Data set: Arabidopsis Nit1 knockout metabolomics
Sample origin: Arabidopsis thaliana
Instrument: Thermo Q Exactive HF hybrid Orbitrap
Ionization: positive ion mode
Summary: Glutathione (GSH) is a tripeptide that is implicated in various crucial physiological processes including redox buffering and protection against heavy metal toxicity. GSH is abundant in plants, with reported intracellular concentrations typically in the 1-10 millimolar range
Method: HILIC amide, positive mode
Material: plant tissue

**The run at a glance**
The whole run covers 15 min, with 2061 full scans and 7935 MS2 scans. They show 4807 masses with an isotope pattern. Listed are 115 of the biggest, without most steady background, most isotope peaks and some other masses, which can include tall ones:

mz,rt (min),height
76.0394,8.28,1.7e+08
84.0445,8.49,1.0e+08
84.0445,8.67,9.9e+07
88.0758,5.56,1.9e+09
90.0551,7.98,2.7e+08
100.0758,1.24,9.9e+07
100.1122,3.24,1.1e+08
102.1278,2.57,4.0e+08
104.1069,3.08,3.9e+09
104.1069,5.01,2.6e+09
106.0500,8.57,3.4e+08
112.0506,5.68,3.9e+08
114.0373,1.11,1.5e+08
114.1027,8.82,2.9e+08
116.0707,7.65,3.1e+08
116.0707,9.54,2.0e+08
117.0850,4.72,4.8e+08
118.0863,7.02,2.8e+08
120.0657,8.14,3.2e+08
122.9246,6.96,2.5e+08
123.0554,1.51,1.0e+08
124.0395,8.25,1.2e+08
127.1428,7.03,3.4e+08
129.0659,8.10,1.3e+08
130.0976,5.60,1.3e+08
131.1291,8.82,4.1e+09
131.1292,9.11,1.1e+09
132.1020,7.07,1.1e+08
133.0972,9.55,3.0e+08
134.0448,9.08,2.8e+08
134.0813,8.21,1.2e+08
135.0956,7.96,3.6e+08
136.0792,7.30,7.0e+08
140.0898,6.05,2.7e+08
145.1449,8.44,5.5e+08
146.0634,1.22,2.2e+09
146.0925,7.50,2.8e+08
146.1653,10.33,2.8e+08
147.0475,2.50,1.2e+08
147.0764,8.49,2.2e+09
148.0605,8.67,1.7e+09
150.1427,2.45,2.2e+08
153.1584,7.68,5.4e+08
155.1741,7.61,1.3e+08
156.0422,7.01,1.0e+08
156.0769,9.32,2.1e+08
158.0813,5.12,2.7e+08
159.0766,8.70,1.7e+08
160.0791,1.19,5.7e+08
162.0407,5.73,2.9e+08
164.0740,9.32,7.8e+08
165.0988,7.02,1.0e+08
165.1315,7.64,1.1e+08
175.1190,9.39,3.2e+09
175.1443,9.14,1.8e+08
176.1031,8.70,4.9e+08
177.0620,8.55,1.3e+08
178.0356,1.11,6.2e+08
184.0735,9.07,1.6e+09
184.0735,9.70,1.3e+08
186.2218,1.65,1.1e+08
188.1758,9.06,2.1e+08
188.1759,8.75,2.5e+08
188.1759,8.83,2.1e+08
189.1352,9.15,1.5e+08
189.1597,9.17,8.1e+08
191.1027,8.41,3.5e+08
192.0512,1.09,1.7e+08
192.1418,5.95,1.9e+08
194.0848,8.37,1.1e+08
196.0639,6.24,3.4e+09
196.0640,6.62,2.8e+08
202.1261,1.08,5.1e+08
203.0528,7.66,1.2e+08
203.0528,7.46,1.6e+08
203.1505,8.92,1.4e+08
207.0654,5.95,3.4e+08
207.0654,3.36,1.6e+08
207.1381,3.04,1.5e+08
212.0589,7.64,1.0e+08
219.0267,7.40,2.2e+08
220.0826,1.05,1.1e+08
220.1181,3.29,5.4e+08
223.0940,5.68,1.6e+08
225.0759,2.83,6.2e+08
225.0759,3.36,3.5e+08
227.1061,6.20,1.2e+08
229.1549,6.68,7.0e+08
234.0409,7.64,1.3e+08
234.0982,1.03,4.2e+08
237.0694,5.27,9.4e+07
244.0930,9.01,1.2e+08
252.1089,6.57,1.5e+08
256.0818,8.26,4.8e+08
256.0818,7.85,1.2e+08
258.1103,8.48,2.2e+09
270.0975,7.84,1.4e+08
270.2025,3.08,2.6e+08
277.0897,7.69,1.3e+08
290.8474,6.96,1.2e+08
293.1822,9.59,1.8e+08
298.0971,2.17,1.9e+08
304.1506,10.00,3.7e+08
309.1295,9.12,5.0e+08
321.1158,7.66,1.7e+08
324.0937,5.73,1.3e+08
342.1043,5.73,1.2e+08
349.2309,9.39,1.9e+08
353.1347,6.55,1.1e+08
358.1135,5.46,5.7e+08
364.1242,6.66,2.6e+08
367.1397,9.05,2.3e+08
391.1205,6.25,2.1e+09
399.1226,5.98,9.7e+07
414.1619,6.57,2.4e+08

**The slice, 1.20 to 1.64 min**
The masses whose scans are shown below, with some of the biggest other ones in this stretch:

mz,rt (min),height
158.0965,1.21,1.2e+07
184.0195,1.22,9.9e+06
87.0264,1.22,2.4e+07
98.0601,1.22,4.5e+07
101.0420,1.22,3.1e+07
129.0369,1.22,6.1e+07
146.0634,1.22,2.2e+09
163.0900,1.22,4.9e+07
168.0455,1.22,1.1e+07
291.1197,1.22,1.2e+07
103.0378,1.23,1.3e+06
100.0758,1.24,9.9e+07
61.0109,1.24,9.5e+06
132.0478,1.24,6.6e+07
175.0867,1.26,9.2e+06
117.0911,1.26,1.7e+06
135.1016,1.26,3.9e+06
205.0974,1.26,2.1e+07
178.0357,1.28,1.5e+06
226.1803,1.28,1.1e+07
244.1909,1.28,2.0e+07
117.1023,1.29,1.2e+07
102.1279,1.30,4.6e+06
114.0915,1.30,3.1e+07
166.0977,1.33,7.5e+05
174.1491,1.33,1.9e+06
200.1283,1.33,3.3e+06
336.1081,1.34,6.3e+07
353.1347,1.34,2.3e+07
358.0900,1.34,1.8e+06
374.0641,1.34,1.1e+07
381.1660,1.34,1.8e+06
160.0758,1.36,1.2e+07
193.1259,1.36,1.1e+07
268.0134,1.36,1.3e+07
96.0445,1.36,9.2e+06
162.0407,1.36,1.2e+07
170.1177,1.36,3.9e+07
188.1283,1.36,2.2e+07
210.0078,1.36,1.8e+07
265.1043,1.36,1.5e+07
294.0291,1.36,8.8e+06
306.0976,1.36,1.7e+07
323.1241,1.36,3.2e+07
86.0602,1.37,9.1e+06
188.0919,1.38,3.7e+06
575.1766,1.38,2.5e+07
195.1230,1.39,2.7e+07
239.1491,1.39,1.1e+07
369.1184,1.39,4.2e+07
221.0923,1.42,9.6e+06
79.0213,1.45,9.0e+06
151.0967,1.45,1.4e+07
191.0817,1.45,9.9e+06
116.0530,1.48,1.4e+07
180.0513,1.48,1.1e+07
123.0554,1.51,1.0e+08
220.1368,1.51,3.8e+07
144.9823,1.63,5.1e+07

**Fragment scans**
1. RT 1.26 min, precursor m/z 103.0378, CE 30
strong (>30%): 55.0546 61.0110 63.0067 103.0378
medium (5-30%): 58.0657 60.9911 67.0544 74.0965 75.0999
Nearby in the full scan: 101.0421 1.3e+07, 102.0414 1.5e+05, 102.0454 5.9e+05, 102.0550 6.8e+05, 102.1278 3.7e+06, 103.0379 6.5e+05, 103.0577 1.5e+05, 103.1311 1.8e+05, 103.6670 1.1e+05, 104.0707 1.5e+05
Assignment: Mass differences fit C3H6 to 60.9911. Fragments with one fitting formula: 55.0546 C4H7+.

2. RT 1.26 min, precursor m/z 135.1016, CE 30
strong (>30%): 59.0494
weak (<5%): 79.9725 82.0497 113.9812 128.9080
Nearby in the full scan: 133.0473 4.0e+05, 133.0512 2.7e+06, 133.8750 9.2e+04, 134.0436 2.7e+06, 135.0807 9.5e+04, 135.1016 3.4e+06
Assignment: C6H15O3+; most likely C6H14O3 as [M+H]+. No structure assigned. Confidence 0.82.
Chance of each structure for C6H14O3 [M+H]+: 1,2,6-Hexanetriol, OCCCCC(O)CO 34%; Diglyme, COCCOCCOC 9%; poly(propylene glycol) macromolecule, CC(O)COC(C)CO 5%; not listed 52%
Fragment ions: 59.0494 C3H7O+

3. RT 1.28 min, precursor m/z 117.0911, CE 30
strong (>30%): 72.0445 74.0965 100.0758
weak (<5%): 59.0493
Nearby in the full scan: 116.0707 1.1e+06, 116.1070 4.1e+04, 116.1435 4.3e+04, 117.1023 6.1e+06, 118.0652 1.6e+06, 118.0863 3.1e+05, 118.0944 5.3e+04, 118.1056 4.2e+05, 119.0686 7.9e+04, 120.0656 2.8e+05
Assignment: Ion formula C6H13O2+; adduct and structure open. This scan alone may not settle the call. Some main peaks are unassigned, so the spectrum may be mixed. The spectrum may be mixed.

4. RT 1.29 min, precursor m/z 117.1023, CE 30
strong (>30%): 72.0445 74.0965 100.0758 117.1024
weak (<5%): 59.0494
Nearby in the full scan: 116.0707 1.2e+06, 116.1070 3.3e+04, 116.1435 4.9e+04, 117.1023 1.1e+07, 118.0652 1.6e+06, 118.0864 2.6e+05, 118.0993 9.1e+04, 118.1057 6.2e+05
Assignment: Likely 1,1-diethylurea, CCN(CC)C(N)=O (C5H12N2O, [M+H]+). Confidence 0.75. Class: Organic carbonic acids and derivatives.
Chance of each structure for C5H12N2O [M+H]+: 1,1-diethylurea, CCN(CC)C(N)=O 75%; not listed 25%
Fragment ions: 72.0445 C3H6NO+; 74.0965 C4H12N+; 100.0758 C5H10NO+; 117.1024 C5H13N2O+ precursor

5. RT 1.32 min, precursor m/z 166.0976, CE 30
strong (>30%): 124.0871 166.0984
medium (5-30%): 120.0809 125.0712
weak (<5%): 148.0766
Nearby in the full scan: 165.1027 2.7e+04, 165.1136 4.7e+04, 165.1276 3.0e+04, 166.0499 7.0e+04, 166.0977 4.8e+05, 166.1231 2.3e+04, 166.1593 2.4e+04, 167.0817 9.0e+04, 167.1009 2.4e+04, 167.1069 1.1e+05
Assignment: C8H12N3O+; most likely C8H11N3O as [M+H]+. No structure assigned. Confidence 0.86.
Fragment ions: 124.0871 C6H10N3+; 125.0712 C6H9N2O+; 166.0984 C8H12N3O+ precursor

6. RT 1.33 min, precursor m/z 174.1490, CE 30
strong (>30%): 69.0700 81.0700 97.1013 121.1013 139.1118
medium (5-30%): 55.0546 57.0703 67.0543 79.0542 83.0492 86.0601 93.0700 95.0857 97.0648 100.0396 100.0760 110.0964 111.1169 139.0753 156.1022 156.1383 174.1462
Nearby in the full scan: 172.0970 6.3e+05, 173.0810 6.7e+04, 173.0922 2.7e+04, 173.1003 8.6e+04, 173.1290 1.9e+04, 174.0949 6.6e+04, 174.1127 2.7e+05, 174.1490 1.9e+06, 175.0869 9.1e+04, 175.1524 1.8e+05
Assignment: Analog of Allyl hexanoate (C=CCOC(=O)CCCCC); mass difference +17.0265, +H3N. 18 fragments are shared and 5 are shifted. Ion formula C9H20NO2+. Most simply ammonia added, most simply the ammonium adduct of the same compound, position undetermined. The link is tentative.
Fragment ions: 55.0546 C4H7+; 57.0703 C4H9+; 67.0543 C5H7+; 69.0700 C5H9+; 79.0542 C6H7+; 81.0700 C6H9+; 83.0492 C5H7O+; 86.0601 C4H8NO+; 93.0700 C7H9+; 95.0857 C7H11+; 97.0648 C6H9O+; 97.1013 C7H13+; 100.0760 C5H10NO+; 110.0964 C7H12N+; 111.1169 C8H15+; 121.1013 C9H13+; 139.1118 C9H15O+; 156.1383 C9H18NO+

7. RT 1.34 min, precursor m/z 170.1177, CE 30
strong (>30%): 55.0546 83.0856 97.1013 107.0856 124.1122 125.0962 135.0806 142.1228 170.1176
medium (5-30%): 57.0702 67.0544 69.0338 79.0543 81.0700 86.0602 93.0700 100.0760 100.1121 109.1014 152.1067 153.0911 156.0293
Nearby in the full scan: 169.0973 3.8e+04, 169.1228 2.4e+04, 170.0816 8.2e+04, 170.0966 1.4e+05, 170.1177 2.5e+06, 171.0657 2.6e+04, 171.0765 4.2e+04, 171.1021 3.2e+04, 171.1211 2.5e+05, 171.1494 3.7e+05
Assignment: Ion formula C9H16NO2+; adduct and structure open. Confidence 1.00.
Fragment ions: 55.0546 C4H7+; 57.0702 C4H9+; 67.0544 C5H7+; 69.0338 C4H5O+; 79.0543 C6H7+; 81.0700 C6H9+; 83.0856 C6H11+; 86.0602 C4H8NO+; 93.0700 C7H9+; 97.1013 C7H13+; 100.0760 C5H10NO+; 100.1121 C6H14N+; 107.0856 C8H11+; 109.1014 C8H13+; 124.1122 C8H14N+; 125.0962 C8H13O+; 135.0806 C9H11O+; 142.1228 C8H16NO+; 152.1067 C9H14NO+; 153.0911 C9H13O2+; 170.1176 C9H16NO2+ precursor

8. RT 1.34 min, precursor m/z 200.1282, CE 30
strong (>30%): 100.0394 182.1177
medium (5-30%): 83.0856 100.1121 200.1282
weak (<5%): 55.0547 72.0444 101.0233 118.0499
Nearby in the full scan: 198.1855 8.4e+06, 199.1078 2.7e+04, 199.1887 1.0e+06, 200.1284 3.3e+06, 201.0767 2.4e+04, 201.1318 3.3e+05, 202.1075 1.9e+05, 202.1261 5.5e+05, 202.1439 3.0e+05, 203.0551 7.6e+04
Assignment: Likely 4-(cyclohexylamino)-4-oxobutanoic acid, O=C(O)CCC(=O)NC1CCCCC1 (C10H17NO3, [M+H]+). Confidence 0.72. Class: Fatty Acyls.
Chance of each structure for C10H17NO3 [M+H]+: 4-(cyclohexylamino)-4-oxobutanoic acid, O=C(O)CCC(=O)NC1CCCCC1 72%; not listed 28%
Fragment ions: 83.0856 C6H11+ (piece *C1CCCCC1); 100.0394 C4H6NO2+; 100.1121 C6H14N+ (piece *NC1CCCCC1); 182.1177 C10H16NO2+; 200.1282 C10H18NO3+ precursor

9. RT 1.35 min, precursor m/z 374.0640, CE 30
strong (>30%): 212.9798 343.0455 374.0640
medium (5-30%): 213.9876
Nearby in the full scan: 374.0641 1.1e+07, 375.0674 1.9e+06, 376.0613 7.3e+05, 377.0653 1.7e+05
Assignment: Tentatively COn1cc(CC2(O)C(=O)OC3C(O)COC32O)c2ccccc21 or a related isomer (C16H17NO7, [M+K]+). This ion alone may not settle the call. Confidence 0.63.
Fragment ions: 212.9798 C6H6KO6+; 343.0455 C15H14KNO6+•; 374.0640 C16H17KNO7+ precursor

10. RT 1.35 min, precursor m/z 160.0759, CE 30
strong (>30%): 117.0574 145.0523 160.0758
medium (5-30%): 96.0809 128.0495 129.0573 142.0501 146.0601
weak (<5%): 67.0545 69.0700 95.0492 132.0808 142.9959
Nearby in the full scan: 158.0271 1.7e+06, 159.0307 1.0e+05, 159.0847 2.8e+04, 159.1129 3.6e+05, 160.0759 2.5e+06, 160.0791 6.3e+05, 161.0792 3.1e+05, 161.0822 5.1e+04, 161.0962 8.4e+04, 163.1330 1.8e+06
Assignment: Ion formula C10H10NO+; adduct and structure open. Possibly formed in the source. Confidence 0.99.
Fragment ions: 95.0492 C6H7O+; 117.0574 C8H7N+•; 128.0495 C9H6N+; 145.0523 C9H7NO+•; 146.0601 C9H8NO+; 160.0758 C10H10NO+ precursor

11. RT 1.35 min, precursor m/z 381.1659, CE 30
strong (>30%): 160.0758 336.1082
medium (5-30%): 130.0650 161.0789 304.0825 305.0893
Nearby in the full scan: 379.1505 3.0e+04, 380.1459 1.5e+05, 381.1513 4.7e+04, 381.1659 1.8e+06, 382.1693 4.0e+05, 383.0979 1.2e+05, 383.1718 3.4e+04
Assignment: C18H25N2O7+; most likely C18H24N2O7 as [M+H]+. No structure assigned. Confidence 0.74.
Fragment ions: 130.0650 C9H8N+; 160.0758 C10H10NO+; 304.0825 C15H14NO6+; 336.1082 C16H18NO7+

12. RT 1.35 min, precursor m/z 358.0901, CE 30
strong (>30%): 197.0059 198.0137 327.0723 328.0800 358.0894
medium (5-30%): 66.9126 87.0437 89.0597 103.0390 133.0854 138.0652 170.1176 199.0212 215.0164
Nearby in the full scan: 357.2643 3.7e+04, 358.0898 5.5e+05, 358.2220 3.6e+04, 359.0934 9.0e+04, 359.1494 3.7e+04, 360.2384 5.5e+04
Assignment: Appears at about the same time as scan 9, and together they fit one molecule, C16H17NO7, as [M+K]+ there and [M+Na]+ here. Tentatively COn1cc(CC2(O)C(=O)OC3C(O)COC32O)c2ccccc21 or a related isomer (C16H17NO7, [M+Na]+). This ion alone may not settle the call. Confidence 0.63.
Fragment ions: 87.0437 C4H7O2+; 89.0597 C4H9O2+; 103.0390 C4H7O3+; 133.0854 C6H13O3+; 197.0059 C6H6NaO6+; 199.0212 C6H8NaO6+; 215.0164 C6H8NaO7+; 327.0723 C15H14NNaO6+•; 328.0800 C15H15NNaO6+; 358.0894 C16H17NNaO7+ precursor

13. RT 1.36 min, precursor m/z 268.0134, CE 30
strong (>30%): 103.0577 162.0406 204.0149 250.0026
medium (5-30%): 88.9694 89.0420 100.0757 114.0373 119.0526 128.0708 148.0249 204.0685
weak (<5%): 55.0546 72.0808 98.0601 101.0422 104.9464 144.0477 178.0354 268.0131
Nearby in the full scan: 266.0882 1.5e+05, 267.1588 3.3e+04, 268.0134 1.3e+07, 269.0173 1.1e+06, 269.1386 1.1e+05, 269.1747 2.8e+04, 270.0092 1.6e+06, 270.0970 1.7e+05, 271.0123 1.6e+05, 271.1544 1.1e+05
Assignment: C8H14NO3S3+; most likely C8H13NO3S3 as [M+H]+. No structure assigned. Confidence 0.70.
Fragment ions: 88.9694 C2HO2S+; 89.0420 C4H9S+; 100.0757 C5H10NO+; 103.0577 C5H11S+; 114.0373 C5H8NS+; 119.0526 C5H11OS+; 128.0708 C6H10NO2+; 148.0249 C5H10NS2+; 162.0406 C6H12NS2+; 178.0354 C6H12NOS2+; 204.0149 C7H10NO2S2+; 204.0685 C8H14NO3S+; 250.0026 C8H12NO2S3+; 268.0131 C8H14NO3S3+ precursor

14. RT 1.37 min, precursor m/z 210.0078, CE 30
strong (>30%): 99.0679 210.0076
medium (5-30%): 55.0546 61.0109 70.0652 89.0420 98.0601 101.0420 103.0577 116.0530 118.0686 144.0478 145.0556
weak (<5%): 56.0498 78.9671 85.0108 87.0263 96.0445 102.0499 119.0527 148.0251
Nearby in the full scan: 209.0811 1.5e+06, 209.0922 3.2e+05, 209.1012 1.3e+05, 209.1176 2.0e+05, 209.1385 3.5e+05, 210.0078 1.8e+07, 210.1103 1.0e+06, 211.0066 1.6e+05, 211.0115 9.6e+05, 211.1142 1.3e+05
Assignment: Fragments with one fitting formula: 70.0652 C4H8N+, 55.0546 C4H7+.

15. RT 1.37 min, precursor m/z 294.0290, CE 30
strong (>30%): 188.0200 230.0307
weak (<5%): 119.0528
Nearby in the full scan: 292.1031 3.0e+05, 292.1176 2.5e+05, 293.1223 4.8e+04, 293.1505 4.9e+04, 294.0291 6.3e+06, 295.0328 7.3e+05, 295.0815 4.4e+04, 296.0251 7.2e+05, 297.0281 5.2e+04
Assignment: Ion formula probably C10H16NO3S3+. Confidence 0.57.
Fragment ions: 188.0200 C7H10NOS2+; 230.0307 C9H12NO2S2+

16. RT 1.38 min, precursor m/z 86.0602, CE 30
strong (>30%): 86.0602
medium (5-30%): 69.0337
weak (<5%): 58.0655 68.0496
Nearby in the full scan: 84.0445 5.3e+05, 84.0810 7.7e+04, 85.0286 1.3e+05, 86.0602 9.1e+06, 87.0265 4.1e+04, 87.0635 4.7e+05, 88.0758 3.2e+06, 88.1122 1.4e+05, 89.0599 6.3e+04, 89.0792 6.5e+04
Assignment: Appears at about the same time as scan 7, which has this ion among its fragments, so it may be a piece broken off in the ion source. From this scan alone: Tentatively 2-Pyrrolidinone, OC1=NCCC1 or a related isomer (C4H7NO, [M+H]+). Confidence 0.67.
Chance of each structure: 2-Pyrrolidinone, OC1=NCCC1 as [M+H]+ 33%; gamma-Aminobutyric acid, NCCCC(=O)O as [M+H-H2O]+ 5%; not listed 62%
Fragment ions: 58.0655 C3H8N+; 68.0496 C4H6N+; 69.0337 C4H5O+; 86.0602 C4H8NO+ precursor

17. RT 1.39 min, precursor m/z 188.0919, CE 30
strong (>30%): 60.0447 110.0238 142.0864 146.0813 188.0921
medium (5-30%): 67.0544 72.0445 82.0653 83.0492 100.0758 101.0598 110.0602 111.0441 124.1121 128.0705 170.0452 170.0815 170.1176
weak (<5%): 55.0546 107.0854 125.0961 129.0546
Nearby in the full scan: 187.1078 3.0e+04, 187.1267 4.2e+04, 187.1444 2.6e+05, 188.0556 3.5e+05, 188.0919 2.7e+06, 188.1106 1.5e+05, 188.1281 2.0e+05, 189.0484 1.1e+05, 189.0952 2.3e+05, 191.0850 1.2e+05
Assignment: Ion formula C8H14NO4+; adduct and structure open. Confidence 0.98.
Fragment ions: 55.0546 C4H7+; 60.0447 C2H6NO+; 67.0544 C5H7+; 72.0445 C3H6NO+; 82.0653 C5H8N+; 83.0492 C5H7O+; 100.0758 C5H10NO+; 101.0598 C5H9O2+; 110.0238 C5H4NO2+; 110.0602 C6H8NO+; 111.0441 C6H7O2+; 128.0705 C6H10NO2+; 129.0546 C6H9O3+; 142.0864 C7H12NO2+; 146.0813 C6H12NO3+; 170.0815 C8H12NO3+; 188.0921 C8H14NO4+ precursor

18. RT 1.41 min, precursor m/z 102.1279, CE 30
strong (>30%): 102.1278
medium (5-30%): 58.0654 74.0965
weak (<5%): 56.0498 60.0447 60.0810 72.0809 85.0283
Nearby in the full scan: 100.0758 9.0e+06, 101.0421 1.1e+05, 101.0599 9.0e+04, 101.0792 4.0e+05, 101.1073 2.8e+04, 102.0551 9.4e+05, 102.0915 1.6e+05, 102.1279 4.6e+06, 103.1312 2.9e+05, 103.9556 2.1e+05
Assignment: Ion formula C6H16N+; adduct and structure open. Confidence 1.00. Class: Organonitrogen compounds.
Fragment ions: 58.0654 C3H8N+; 60.0810 C3H10N+; 72.0809 C4H10N+; 74.0965 C4H12N+; 102.1278 C6H16N+ precursor

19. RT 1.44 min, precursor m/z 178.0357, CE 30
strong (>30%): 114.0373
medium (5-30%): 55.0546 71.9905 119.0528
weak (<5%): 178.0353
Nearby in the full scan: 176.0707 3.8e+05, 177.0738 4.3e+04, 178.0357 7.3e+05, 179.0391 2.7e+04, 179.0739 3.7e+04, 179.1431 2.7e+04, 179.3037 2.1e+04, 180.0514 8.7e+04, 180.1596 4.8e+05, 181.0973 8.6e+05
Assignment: [M+H]+ of sulforaphane (C6H11NOS2); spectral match. CS(=O)CCCCN=C=S.
Fragment ions: 55.0546 C4H7+; 71.9905 C2H2NS+; 114.0373 C5H8NS+ (piece *CCCCN=C=S); 119.0528 C5H11OS+ (piece *CCCCS(C)=O); 178.0353 C6H12NOS2+ precursor

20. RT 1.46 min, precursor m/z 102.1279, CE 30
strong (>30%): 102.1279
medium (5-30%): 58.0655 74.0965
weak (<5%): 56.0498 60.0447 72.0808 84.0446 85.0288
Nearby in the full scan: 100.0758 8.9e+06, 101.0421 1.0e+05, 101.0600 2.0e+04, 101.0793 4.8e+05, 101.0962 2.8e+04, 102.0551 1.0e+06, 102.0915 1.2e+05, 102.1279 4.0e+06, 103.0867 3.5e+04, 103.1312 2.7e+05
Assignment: Ion formula C6H16N+; adduct and structure open. Confidence 1.00. Class: Organonitrogen compounds.
Fragment ions: 58.0655 C3H8N+; 72.0808 C4H10N+; 74.0965 C4H12N+; 102.1279 C6H16N+ precursor

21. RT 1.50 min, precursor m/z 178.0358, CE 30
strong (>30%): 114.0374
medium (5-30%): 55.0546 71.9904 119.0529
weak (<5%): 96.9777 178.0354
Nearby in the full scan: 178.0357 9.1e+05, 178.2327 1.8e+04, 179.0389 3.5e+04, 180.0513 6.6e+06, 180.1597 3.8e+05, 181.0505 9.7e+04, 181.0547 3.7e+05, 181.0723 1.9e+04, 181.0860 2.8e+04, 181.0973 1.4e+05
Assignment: [M+H]+, C6H11NOS2, C(CCCN=C=S)S(C)=O, sulforaphane [level 2]. Compound class: Organosulfur compounds > Sulfoxides.
Fragment ions: 55.0546 C4H7+; 71.9904 C2H2NS+; 114.0374 C5H8NS+ (piece *CCCCN=C=S); 119.0529 C5H11OS+ (piece *CCCCS(C)=O); 178.0354 C6H12NOS2+ precursor

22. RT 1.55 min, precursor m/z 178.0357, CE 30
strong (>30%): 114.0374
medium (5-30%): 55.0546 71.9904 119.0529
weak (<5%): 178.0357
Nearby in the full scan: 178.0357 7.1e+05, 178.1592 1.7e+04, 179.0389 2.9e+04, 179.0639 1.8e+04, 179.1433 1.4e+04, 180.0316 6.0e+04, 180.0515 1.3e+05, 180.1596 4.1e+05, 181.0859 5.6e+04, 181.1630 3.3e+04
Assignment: Neutral formula C6H11NOS2 ([M+H]+); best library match sulforaphane, SMILES CS(=O)CCCCN=C=S. Compound class: Organosulfur compounds > Sulfoxides.
Fragment ions: 55.0546 C4H7+; 71.9904 C2H2NS+; 114.0374 C5H8NS+ (piece *CCCCN=C=S); 119.0529 C5H11OS+ (piece *CCCCS(C)=O); 178.0357 C6H12NOS2+ precursor

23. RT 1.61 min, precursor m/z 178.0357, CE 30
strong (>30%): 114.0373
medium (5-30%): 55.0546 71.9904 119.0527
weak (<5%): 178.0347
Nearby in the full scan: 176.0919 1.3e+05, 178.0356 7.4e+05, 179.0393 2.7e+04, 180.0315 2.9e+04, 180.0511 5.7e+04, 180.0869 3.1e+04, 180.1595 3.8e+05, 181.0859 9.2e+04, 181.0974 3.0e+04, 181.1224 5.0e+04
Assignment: sulforaphane, C[S+]([O-])CCCCN=C=S or a close isomer (C6H11NOS2, [M+H]+). Confidence 0.96.
Chance of each structure for C6H11NOS2 [M+H]+: sulforaphane, C[S+]([O-])CCCCN=C=S 46%; not listed 54%
Fragment ions: 55.0546 C4H7+; 71.9904 C2H2NS+; 114.0373 C5H8NS+; 119.0527 C5H11OS+; 178.0347 C6H12NOS2+ precursor

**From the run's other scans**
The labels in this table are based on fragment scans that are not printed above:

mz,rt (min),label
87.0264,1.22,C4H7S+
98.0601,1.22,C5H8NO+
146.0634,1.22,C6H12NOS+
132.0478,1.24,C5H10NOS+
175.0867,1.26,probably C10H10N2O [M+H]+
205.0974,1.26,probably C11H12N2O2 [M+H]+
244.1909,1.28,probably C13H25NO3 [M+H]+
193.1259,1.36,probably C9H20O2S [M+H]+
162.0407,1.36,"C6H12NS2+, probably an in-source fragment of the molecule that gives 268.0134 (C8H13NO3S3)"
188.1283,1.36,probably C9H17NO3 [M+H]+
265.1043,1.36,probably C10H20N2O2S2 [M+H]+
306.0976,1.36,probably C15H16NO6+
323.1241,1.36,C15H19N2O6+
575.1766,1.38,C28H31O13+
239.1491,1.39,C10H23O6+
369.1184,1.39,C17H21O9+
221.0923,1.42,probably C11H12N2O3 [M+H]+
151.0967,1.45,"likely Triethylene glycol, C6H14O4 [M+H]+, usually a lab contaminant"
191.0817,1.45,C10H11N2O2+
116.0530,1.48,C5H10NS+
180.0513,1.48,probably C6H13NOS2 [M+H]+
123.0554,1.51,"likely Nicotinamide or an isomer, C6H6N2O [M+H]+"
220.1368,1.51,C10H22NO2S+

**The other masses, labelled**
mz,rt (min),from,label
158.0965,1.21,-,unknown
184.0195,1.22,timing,probably [M+K]+ of the molecule that gives 146.0634 (C6H11NOS)
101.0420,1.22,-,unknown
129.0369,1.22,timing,probably [M+H-NH3]+ of the molecule that gives 146.0634 (C6H11NOS)
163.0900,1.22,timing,probably [M+NH4]+ of the molecule that gives 146.0634 (C6H11NOS)
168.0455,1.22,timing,probably [M+Na]+ of the molecule that gives 146.0634 (C6H11NOS)
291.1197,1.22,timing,probably [2M+H]+ of the molecule that gives 146.0634 (C6H11NOS)
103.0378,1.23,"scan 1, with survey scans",probably an isotope peak of 101.0420
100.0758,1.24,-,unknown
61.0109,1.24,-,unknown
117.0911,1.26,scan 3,probably C6H13O2+ (the spectrum may be mixed)
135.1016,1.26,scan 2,probably C6H14O3 [M+H]+
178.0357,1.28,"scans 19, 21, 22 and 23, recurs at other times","putatively sulforaphane, C6H11NOS2 [M+H]+ (perhaps background, or a peak's tail)"
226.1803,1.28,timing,probably [M+H-H2O]+ of the molecule that gives 244.1909 (C13H25NO3)
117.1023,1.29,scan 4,"likely 1,1-diethylurea, C5H12N2O [M+H]+, usually a lab contaminant"
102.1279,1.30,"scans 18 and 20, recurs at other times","C6H16N+ (perhaps background, or a peak's tail)"
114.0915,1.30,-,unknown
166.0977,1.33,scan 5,probably C8H11N3O [M+H]+
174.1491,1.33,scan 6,C9H20NO2+
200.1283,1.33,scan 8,"likely 4-(cyclohexylamino)-4-oxobutanoic acid, C10H17NO3 [M+H]+"
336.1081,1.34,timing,probably [M+H]+ of the molecule that gives 374.0641 (tentatively COn1cc(CC2(O)C(=O)OC3C(O)COC32O)c2ccccc21 or an isomer)
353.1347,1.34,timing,probably [M+NH4]+ of the molecule that gives 374.0641 (tentatively COn1cc(CC2(O)C(=O)OC3C(O)COC32O)c2ccccc21 or an isomer)
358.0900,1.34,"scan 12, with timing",probably [M+Na]+ of the molecule that gives 374.0641 (tentatively COn1cc(CC2(O)C(=O)OC3C(O)COC32O)c2ccccc21 or an isomer)
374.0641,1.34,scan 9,"tentatively COn1cc(CC2(O)C(=O)OC3C(O)COC32O)c2ccccc21 or an isomer, C16H17NO7 [M+K]+"
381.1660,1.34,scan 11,probably C18H24N2O7 [M+H]+
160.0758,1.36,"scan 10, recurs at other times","C10H10NO+ (perhaps background, or a peak's tail)"
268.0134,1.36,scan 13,probably C8H13NO3S3 [M+H]+
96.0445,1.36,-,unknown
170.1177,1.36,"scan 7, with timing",probably [M+H-H2O]+ of the molecule that gives 188.1283 (C9H17NO3)
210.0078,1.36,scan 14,unknown
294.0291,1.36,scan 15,tentatively C10H16NO3S3+
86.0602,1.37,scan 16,"tentatively 2-Pyrrolidinone or an isomer, C4H7NO [M+H]+"
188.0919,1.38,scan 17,C8H14NO4+
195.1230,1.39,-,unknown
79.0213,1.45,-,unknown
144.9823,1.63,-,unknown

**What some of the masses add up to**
- At 1.22 min, 6 masses probably come from one molecule, C6H11NOS: 146.0634 [M+H]+, 168.0455 [M+Na]+, 163.0900 [M+NH4]+, 184.0195 [M+K]+, 291.1197 [2M+H]+ and 129.0369 [M+H-NH3]+.
- At 1.28 min, 2 masses probably come from one molecule, C13H25NO3: 244.1909 [M+H]+ and 226.1803 [M+H-H2O]+.
- At 1.34 min, 4 masses probably come from one molecule, tentatively COn1cc(CC2(O)C(=O)OC3C(O)COC32O)c2ccccc21 or an isomer (C16H17NO7): 374.0641 [M+K]+, 336.1081 [M+H]+, 358.0900 [M+Na]+ and 353.1347 [M+NH4]+.
- At 1.36 min, 2 masses probably come from one molecule, C8H13NO3S3: 268.0134 [M+H]+ and 162.0407 fragment.
- At 1.36 min, 2 masses probably come from one molecule, C9H17NO3: 188.1283 [M+H]+ and 170.1177 [M+H-H2O]+.